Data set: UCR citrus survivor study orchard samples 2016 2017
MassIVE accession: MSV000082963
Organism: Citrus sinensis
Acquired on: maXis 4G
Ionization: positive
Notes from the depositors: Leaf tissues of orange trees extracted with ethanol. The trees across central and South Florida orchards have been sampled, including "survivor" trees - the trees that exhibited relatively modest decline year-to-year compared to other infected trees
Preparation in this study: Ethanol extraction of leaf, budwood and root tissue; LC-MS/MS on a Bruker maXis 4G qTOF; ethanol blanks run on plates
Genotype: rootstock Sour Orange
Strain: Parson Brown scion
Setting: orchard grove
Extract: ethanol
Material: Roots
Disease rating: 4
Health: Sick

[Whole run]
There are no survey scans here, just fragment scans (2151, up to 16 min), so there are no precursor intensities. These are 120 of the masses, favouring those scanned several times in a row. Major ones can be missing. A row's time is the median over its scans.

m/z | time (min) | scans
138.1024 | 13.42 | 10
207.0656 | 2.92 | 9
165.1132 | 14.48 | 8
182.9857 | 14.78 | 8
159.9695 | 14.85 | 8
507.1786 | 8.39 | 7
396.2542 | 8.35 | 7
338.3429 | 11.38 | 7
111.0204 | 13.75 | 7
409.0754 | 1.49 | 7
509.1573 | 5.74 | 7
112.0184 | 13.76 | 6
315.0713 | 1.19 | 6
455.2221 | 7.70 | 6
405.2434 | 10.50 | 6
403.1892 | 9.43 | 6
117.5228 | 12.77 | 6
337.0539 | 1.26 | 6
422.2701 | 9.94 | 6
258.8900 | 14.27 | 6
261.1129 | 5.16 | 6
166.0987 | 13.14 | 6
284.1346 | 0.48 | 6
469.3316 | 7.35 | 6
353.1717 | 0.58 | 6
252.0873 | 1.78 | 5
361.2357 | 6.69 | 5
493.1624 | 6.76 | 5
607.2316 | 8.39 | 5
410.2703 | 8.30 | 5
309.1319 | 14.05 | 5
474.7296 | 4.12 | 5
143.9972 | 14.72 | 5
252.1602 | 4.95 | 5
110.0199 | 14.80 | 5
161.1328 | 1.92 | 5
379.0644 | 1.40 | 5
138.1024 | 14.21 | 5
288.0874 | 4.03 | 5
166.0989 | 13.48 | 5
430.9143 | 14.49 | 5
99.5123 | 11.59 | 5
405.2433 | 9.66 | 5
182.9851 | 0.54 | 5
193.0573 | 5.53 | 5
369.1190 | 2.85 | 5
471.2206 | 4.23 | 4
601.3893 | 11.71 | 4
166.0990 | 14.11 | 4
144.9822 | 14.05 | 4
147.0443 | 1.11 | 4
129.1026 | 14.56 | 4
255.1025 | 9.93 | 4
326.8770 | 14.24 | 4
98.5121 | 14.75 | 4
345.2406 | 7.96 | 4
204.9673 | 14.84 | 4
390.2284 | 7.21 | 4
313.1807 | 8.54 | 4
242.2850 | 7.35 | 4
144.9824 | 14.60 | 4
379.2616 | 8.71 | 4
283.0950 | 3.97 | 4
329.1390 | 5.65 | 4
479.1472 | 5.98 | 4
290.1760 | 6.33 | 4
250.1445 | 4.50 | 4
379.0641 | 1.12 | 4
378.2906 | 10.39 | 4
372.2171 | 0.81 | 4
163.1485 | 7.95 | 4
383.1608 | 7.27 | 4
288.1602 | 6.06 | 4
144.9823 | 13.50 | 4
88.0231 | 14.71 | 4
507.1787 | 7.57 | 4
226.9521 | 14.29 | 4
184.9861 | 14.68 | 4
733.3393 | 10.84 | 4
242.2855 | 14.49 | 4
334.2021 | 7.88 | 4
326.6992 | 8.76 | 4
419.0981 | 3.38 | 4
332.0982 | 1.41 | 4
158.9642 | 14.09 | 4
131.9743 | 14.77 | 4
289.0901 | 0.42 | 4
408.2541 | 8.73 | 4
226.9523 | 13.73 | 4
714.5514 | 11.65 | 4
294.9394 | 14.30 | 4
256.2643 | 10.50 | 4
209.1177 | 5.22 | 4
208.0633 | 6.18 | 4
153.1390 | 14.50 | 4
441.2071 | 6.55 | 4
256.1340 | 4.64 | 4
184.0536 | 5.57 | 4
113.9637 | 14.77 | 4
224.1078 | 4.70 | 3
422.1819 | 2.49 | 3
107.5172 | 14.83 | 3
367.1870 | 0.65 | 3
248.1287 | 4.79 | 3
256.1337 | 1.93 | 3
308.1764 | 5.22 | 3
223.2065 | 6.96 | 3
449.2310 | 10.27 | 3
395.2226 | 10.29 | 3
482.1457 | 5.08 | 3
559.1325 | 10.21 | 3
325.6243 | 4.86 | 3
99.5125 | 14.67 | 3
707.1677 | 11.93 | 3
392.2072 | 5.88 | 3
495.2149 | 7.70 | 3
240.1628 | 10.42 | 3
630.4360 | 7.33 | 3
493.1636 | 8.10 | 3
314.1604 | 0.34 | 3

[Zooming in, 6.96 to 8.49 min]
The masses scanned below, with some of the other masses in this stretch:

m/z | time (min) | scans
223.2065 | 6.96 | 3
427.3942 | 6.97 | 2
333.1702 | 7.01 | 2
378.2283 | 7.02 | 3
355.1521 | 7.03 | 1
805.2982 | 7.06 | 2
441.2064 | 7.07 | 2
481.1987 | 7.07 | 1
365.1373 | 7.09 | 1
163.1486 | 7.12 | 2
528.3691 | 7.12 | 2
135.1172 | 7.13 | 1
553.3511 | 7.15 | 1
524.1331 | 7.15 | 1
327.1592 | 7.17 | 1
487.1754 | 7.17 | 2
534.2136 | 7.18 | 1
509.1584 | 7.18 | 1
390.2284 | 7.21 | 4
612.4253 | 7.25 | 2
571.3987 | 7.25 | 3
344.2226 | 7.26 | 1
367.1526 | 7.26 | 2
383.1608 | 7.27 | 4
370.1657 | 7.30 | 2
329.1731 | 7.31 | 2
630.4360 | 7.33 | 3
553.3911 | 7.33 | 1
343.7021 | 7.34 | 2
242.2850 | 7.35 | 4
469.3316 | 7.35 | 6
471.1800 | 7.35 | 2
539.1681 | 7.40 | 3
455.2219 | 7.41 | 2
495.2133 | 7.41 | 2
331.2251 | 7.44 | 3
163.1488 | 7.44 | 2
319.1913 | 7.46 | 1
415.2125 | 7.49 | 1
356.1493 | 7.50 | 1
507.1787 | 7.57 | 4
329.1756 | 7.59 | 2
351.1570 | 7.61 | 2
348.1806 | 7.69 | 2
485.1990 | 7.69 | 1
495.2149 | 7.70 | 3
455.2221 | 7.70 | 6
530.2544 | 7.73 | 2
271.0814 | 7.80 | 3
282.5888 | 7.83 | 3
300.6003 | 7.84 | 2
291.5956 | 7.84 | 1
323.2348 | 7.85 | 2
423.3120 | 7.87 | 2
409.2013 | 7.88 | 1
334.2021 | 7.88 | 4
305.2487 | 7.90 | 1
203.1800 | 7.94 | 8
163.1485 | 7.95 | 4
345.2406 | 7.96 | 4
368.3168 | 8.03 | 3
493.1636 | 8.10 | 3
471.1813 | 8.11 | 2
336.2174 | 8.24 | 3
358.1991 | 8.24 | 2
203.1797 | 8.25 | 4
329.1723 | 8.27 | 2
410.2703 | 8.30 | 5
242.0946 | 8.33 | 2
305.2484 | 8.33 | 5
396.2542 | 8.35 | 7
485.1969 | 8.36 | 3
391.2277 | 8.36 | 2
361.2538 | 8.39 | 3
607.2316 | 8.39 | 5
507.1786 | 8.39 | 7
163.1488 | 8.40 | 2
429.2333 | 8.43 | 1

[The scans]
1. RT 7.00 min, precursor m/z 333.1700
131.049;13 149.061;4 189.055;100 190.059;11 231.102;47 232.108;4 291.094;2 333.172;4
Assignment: Ion C19H25O5+, likely [M+H]+ of C19H24O5; structure open. Likely class: Coumarins and derivatives.
Peak formulas, by exact mass:
- 333.172 = precursor
- 231.102 = C14H15O3+ loss of C5H10O2
- 189.055 = C11H9O3+ loss of C8H16O2
- 131.049 = C9H7O+

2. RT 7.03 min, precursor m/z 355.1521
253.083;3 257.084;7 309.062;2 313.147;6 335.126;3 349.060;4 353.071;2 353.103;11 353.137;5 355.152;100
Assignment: Comes out with scan 1, and together they fit one molecule, C19H24O5, as [M+H]+ there and [M+Na]+ here. So this ion is probably C19H24NaO5+.

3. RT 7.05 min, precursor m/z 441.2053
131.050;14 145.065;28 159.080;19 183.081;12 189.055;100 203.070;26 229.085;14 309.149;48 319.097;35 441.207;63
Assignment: Reads as calcium adduct ion (CaC17H39NO7S+).

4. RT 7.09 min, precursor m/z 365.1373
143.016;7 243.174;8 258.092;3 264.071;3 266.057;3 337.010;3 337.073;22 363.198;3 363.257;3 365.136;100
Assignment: The ion is C20H22NaO5+. This ion alone may not settle the call.

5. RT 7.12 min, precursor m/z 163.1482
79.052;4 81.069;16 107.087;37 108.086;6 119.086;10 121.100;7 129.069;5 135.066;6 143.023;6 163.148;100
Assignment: The ion is C12H19+. This scan alone may not settle the call.
Peak formulas, by exact mass:
- 163.148 = precursor
- 121.100 = C9H13+ loss of C3H6
- 119.086 = C9H11+ loss of C3H8
- 107.087 = C8H11+ loss of C4H8
- 81.069 = C6H9+ loss of C6H10

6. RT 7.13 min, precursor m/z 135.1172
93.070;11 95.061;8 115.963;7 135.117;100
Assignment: The ion is C10H15+.

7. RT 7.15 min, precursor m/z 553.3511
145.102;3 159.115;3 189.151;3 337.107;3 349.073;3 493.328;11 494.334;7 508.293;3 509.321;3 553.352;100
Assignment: Best ion formula, uncertain: C32H50NaO6+. This scan alone may not settle the call.

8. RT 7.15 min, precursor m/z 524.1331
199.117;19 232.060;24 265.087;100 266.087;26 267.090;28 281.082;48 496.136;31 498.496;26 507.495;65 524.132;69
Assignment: Losses from the precursor: CO to 496.136.

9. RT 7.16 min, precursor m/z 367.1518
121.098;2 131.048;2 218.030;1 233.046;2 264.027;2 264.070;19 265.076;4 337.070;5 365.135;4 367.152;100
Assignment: Best ion formula, uncertain: C20H24NaO5+. This scan alone may not settle the call.

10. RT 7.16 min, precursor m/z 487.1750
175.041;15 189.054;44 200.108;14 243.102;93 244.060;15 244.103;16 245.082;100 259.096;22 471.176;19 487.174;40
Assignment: Ion C29H27O7+, likely [M+H]+ of C29H26O7; structure open.
Peak formulas, by exact mass:
- 487.174 = precursor
- 259.096 = C15H15O4+
- 245.082 = C14H13O4+
- 243.102 = C15H15O3+
- 189.054 = C11H9O3+

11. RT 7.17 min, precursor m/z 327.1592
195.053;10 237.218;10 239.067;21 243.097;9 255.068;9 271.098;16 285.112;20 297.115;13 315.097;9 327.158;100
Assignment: Best ion formula, uncertain: C20H23O4+.

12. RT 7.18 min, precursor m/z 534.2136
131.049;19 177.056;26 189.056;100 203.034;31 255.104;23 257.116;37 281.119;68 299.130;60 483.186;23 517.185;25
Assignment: Best ion formula, uncertain: C30H32NO8+. This ion alone may not settle the call.
Peak formulas, by exact mass:
- 517.185 = C30H29O8+ loss of NH3
- 281.119 = C18H17O3+
- 257.116 = C16H17O3+
- 203.034 = C11H7O4+
- 189.056 = C11H9O3+
- 131.049 = C9H7O+

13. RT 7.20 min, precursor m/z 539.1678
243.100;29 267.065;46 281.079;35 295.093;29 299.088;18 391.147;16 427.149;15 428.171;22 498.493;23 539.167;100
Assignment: The ion is C30H28NaO8+. This scan alone may not settle the call.

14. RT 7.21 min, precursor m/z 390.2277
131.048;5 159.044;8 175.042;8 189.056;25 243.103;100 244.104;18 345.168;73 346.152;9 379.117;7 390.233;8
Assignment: Best ion formula, uncertain: C22H32NO5+.
Peak formulas, by exact mass:
- 345.168 = C20H25O5+ loss of C2H7N
- 243.103 = C15H15O3+ loss of C7H17NO2
- 189.056 = C11H9O3+
- 159.044 = C10H7O2+
- 131.048 = C9H7O+

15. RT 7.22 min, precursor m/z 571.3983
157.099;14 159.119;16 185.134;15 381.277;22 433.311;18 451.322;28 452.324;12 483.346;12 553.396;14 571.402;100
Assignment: Best ion formula, uncertain: C35H55O6+.
Peak formulas, by exact mass:
- 571.402 = precursor
- 483.346 = C31H47O4+ loss of C4H8O2
- 451.322 = C30H43O3+ loss of C5H12O3
- 381.277 = C26H37O2+ loss of C9H18O4
- 185.134 = C14H17+

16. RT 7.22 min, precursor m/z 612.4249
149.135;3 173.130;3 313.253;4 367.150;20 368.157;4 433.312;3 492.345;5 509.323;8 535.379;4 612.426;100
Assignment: Best ion formula, uncertain: C37H58NO6+. This scan alone may not settle the call.

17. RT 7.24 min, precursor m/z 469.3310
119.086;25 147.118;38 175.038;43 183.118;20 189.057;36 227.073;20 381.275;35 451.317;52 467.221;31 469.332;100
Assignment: The ion is C30H45O4+.

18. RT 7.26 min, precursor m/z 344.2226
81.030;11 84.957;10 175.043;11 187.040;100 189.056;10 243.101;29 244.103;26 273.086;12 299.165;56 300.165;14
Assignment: Best ion formula, uncertain: C21H30NO3+.
Peak formulas, by exact mass:
- 299.165 = C19H23O3+ loss of C2H7N
- 243.101 = C15H15O3+ loss of C6H15N
- 189.056 = C11H9O3+ loss of C10H21N
- 187.040 = C11H7O3+ loss of C10H23N

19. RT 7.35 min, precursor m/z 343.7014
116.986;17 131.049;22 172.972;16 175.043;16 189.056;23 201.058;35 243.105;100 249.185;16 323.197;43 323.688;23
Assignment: No confident match or formula.

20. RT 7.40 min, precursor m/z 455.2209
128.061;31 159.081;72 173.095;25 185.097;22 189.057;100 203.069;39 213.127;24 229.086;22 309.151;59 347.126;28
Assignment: Unassigned.

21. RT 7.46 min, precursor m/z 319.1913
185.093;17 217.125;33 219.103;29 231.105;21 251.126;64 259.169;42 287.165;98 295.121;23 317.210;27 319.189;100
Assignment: Best ion formula, uncertain: C19H27O4+.

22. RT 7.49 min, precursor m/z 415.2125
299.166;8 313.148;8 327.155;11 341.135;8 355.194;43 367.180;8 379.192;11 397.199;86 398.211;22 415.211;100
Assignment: Ion C24H31O6+, likely [M+H]+ of C24H30O6; structure open. This scan alone may not settle the call.
Peak formulas, by exact mass:
- 415.211 = precursor
- 397.199 = C24H29O5+ loss of H2O
- 379.192 = C24H27O4+ loss of 2 H2O
- 299.166 = C19H23O3+ loss of C5H8O3

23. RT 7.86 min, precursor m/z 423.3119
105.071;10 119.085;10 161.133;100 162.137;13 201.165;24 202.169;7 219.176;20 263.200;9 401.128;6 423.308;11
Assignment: Best ion formula, uncertain: C25H43O5+.
Peak formulas, by exact mass:
- 423.308 = precursor
- 263.200 = C17H27O2+ loss of C8H16O3
- 219.176 = C15H23O+
- 201.165 = C15H21+
- 161.133 = C12H17+
- 119.085 = C9H11+
- 105.071 = C8H9+

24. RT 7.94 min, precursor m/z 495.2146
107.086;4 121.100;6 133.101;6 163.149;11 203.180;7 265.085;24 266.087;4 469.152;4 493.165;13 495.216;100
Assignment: By mass alone: 163.149 C12H19+, 133.101 C10H13+, 107.086 C8H11+.

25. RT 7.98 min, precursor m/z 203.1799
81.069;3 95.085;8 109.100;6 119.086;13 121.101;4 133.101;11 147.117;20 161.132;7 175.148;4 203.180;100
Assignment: The ion is C15H23+.
Peak formulas, by exact mass:
- 203.180 = precursor
- 175.148 = C13H19+ loss of C2H4
- 161.132 = C12H17+ loss of C3H6
- 147.117 = C11H15+ loss of C4H8
- 133.101 = C10H13+ loss of C5H10
- 121.101 = C9H13+ loss of C6H10
- 119.086 = C9H11+ loss of C6H12
- 109.100 = C8H13+ loss of C7H10
- 95.085 = C7H11+ loss of C8H12
- 81.069 = C6H9+ loss of C9H14

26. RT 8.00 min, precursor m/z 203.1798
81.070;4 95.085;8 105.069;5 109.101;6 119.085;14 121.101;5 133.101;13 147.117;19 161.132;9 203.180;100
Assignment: The ion is C15H23+.
Peak formulas, by exact mass:
- 203.180 = precursor
- 161.132 = C12H17+ loss of C3H6
- 147.117 = C11H15+ loss of C4H8
- 133.101 = C10H13+ loss of C5H10
- 121.101 = C9H13+ loss of C6H10
- 119.085 = C9H11+ loss of C6H12
- 109.101 = C8H13+ loss of C7H10
- 105.069 = C8H9+ loss of C7H14
- 95.085 = C7H11+ loss of C8H12
- 81.070 = C6H9+ loss of C9H14

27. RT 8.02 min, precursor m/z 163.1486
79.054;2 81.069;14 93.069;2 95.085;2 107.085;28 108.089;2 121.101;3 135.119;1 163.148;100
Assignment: The ion is C12H19+.
Peak formulas, by exact mass:
- 163.148 = precursor
- 121.101 = C9H13+ loss of C3H6
- 107.085 = C8H11+ loss of C4H8
- 95.085 = C7H11+ loss of C5H8
- 93.069 = C7H9+ loss of C5H10
- 81.069 = C6H9+ loss of C6H10
- 79.054 = C6H7+ loss of C6H12

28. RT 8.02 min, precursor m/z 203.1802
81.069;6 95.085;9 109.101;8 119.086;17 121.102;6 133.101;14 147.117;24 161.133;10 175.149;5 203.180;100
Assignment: The ion is C15H23+.
Peak formulas, by exact mass:
- 203.180 = precursor
- 175.149 = C13H19+ loss of C2H4
- 161.133 = C12H17+ loss of C3H6
- 147.117 = C11H15+ loss of C4H8
- 133.101 = C10H13+ loss of C5H10
- 121.102 = C9H13+ loss of C6H10
- 119.086 = C9H11+ loss of C6H12
- 109.101 = C8H13+ loss of C7H10
- 95.085 = C7H11+ loss of C8H12
- 81.069 = C6H9+ loss of C9H14

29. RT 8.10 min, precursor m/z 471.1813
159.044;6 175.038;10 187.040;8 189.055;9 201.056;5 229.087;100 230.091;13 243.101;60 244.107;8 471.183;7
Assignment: The ion is C29H27O6+.
Peak formulas, by exact mass:
- 471.183 = precursor
- 243.101 = C15H15O3+
- 229.087 = C14H13O3+
- 201.056 = C12H9O3+
- 189.055 = C11H9O3+
- 187.040 = C11H7O3+
- 175.038 = C10H7O3+
- 159.044 = C10H7O2+

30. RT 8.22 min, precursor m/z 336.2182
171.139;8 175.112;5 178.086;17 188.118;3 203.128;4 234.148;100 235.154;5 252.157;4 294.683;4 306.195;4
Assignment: Ion C19H30NO4+, likely [M+H]+ of C19H29NO4; structure open.
Peak formulas, by exact mass:
- 234.148 = C14H20NO2+ loss of C5H10O2
- 178.086 = C10H12NO2+ loss of C9H18O2
- 175.112 = C12H15O+ loss of C7H15NO3
- 171.139 = C10H19O2+ loss of C9H11NO2

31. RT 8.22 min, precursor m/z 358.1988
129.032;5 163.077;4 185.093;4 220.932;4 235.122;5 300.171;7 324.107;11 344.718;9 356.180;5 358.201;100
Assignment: Elutes with scan 30, and the two masses fit one molecule, C19H29NO4, as [M+H]+ there and [M+Na]+ here. So this ion is probably C19H29NNaO4+.

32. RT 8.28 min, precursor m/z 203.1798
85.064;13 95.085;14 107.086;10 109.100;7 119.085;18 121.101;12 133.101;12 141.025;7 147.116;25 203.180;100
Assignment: The ion is C15H23+.
Peak formulas, by exact mass:
- 203.180 = precursor
- 147.116 = C11H15+ loss of C4H8
- 133.101 = C10H13+ loss of C5H10
- 121.101 = C9H13+ loss of C6H10
- 119.085 = C9H11+ loss of C6H12
- 109.100 = C8H13+ loss of C7H10
- 107.086 = C8H11+ loss of C7H12
- 95.085 = C7H11+ loss of C8H12

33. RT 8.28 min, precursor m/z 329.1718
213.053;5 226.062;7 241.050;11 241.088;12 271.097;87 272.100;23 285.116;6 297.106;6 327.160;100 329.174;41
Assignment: Candidate ion formulas, none certain: C20H25O4+, score 0.26.

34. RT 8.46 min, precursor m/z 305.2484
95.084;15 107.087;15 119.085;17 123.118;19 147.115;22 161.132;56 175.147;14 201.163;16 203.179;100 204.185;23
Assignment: The ion is C20H33O2+.
Peak formulas, by exact mass:
- 203.179 = C15H23+ loss of C5H10O2
- 201.163 = C15H21+ loss of C5H12O2
- 175.147 = C13H19+ loss of C7H14O2
- 161.132 = C12H17+ loss of C8H16O2
- 123.118 = C9H15+ loss of C11H18O2
- 119.085 = C9H11+ loss of C11H22O2
- 107.087 = C8H11+ loss of C12H22O2
- 95.084 = C7H11+

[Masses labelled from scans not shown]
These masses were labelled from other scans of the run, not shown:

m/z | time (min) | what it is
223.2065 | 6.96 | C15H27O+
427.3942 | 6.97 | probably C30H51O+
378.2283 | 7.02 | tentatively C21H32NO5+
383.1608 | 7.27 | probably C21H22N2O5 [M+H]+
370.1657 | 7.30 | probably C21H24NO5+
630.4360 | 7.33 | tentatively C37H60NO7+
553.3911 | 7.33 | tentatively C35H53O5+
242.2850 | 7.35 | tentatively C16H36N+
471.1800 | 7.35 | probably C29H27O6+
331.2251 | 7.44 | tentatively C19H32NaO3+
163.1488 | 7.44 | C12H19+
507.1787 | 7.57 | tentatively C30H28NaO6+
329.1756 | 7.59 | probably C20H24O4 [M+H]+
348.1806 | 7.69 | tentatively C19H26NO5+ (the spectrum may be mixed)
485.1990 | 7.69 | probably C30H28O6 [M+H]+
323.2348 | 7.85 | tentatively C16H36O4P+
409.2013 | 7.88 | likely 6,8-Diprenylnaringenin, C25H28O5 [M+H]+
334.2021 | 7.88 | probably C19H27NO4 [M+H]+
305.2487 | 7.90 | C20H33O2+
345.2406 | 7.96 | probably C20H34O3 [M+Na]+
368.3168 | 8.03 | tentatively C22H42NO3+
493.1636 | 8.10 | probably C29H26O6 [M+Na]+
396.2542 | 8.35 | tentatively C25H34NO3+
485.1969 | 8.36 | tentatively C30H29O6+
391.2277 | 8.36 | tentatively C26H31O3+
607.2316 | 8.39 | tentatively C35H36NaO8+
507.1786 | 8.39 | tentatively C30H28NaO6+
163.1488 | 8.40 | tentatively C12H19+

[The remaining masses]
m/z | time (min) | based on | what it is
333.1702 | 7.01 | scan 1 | probably C19H24O5 [M+H]+
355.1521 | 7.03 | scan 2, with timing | probably [M+Na]+ of the molecule that gives 333.1702 (C19H24O5)
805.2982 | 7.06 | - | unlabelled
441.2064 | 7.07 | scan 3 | probably a calcium adduct ion
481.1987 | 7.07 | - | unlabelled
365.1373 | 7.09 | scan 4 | probably C20H22NaO5+
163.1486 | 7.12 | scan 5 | probably C12H19+
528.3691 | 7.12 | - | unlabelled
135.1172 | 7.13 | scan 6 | probably C10H15+
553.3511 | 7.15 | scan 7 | tentatively C32H50NaO6+
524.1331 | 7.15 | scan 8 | unlabelled
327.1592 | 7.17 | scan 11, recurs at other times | tentatively C20H23O4+ (perhaps background, or a peak's tail)
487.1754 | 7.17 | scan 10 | probably C29H26O7 [M+H]+
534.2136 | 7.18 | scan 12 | tentatively C30H32NO8+
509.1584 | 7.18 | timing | probably [M+Na]+ of the molecule that gives 487.1754 (C29H26O7)
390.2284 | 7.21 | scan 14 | tentatively C22H32NO5+
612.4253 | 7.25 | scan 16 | tentatively C37H58NO6+
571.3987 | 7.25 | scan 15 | tentatively C35H55O6+
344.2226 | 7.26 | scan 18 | tentatively C21H30NO3+
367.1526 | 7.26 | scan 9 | tentatively C20H24NaO5+
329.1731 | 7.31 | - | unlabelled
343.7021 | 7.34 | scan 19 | unlabelled
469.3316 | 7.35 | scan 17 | probably C30H45O4+
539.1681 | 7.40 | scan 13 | probably C30H28NaO8+
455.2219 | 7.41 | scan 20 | unlabelled
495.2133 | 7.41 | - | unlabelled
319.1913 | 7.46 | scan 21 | tentatively C19H27O4+
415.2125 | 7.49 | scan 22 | probably C24H30O6 [M+H]+
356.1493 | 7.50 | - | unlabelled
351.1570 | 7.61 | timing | probably [M+Na]+ of the molecule that gives 329.1756 (C20H24O4)
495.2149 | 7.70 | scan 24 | unlabelled
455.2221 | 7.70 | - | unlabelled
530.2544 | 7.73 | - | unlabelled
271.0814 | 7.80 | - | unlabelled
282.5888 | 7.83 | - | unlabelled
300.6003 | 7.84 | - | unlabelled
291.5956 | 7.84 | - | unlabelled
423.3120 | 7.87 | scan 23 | tentatively C25H43O5+
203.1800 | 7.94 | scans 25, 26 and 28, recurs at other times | C15H23+ (perhaps background, or a peak's tail)
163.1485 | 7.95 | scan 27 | C12H19+
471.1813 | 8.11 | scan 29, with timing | probably [M+H]+ of the molecule that gives 493.1636 (C29H26O6)
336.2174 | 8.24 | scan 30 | probably C19H29NO4 [M+H]+
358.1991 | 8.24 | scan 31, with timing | probably [M+Na]+ of the molecule that gives 336.2174 (C19H29NO4)
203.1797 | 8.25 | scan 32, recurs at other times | C15H23+ (perhaps background, or a peak's tail)
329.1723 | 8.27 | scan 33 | unlabelled
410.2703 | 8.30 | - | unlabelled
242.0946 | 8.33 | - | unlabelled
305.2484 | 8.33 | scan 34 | C20H33O2+
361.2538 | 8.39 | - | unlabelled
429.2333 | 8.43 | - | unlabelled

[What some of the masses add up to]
- At 7.01 min, 2 masses probably come from one molecule, C19H24O5: 333.1702 [M+H]+ and 355.1521 [M+Na]+.
- At 7.17 min, 2 masses probably come from one molecule, C29H26O7: 487.1754 [M+H]+ and 509.1584 [M+Na]+.
- At 7.59 min, 2 masses probably come from one molecule, C20H24O4: 329.1756 [M+H]+ and 351.1570 [M+Na]+.
- At 8.10 min, 2 masses probably come from one molecule, C29H26O6: 493.1636 [M+Na]+ and 471.1813 [M+H]+.
- At 8.24 min, 2 masses probably come from one molecule, C19H29NO4: 336.2174 [M+H]+ and 358.1991 [M+Na]+.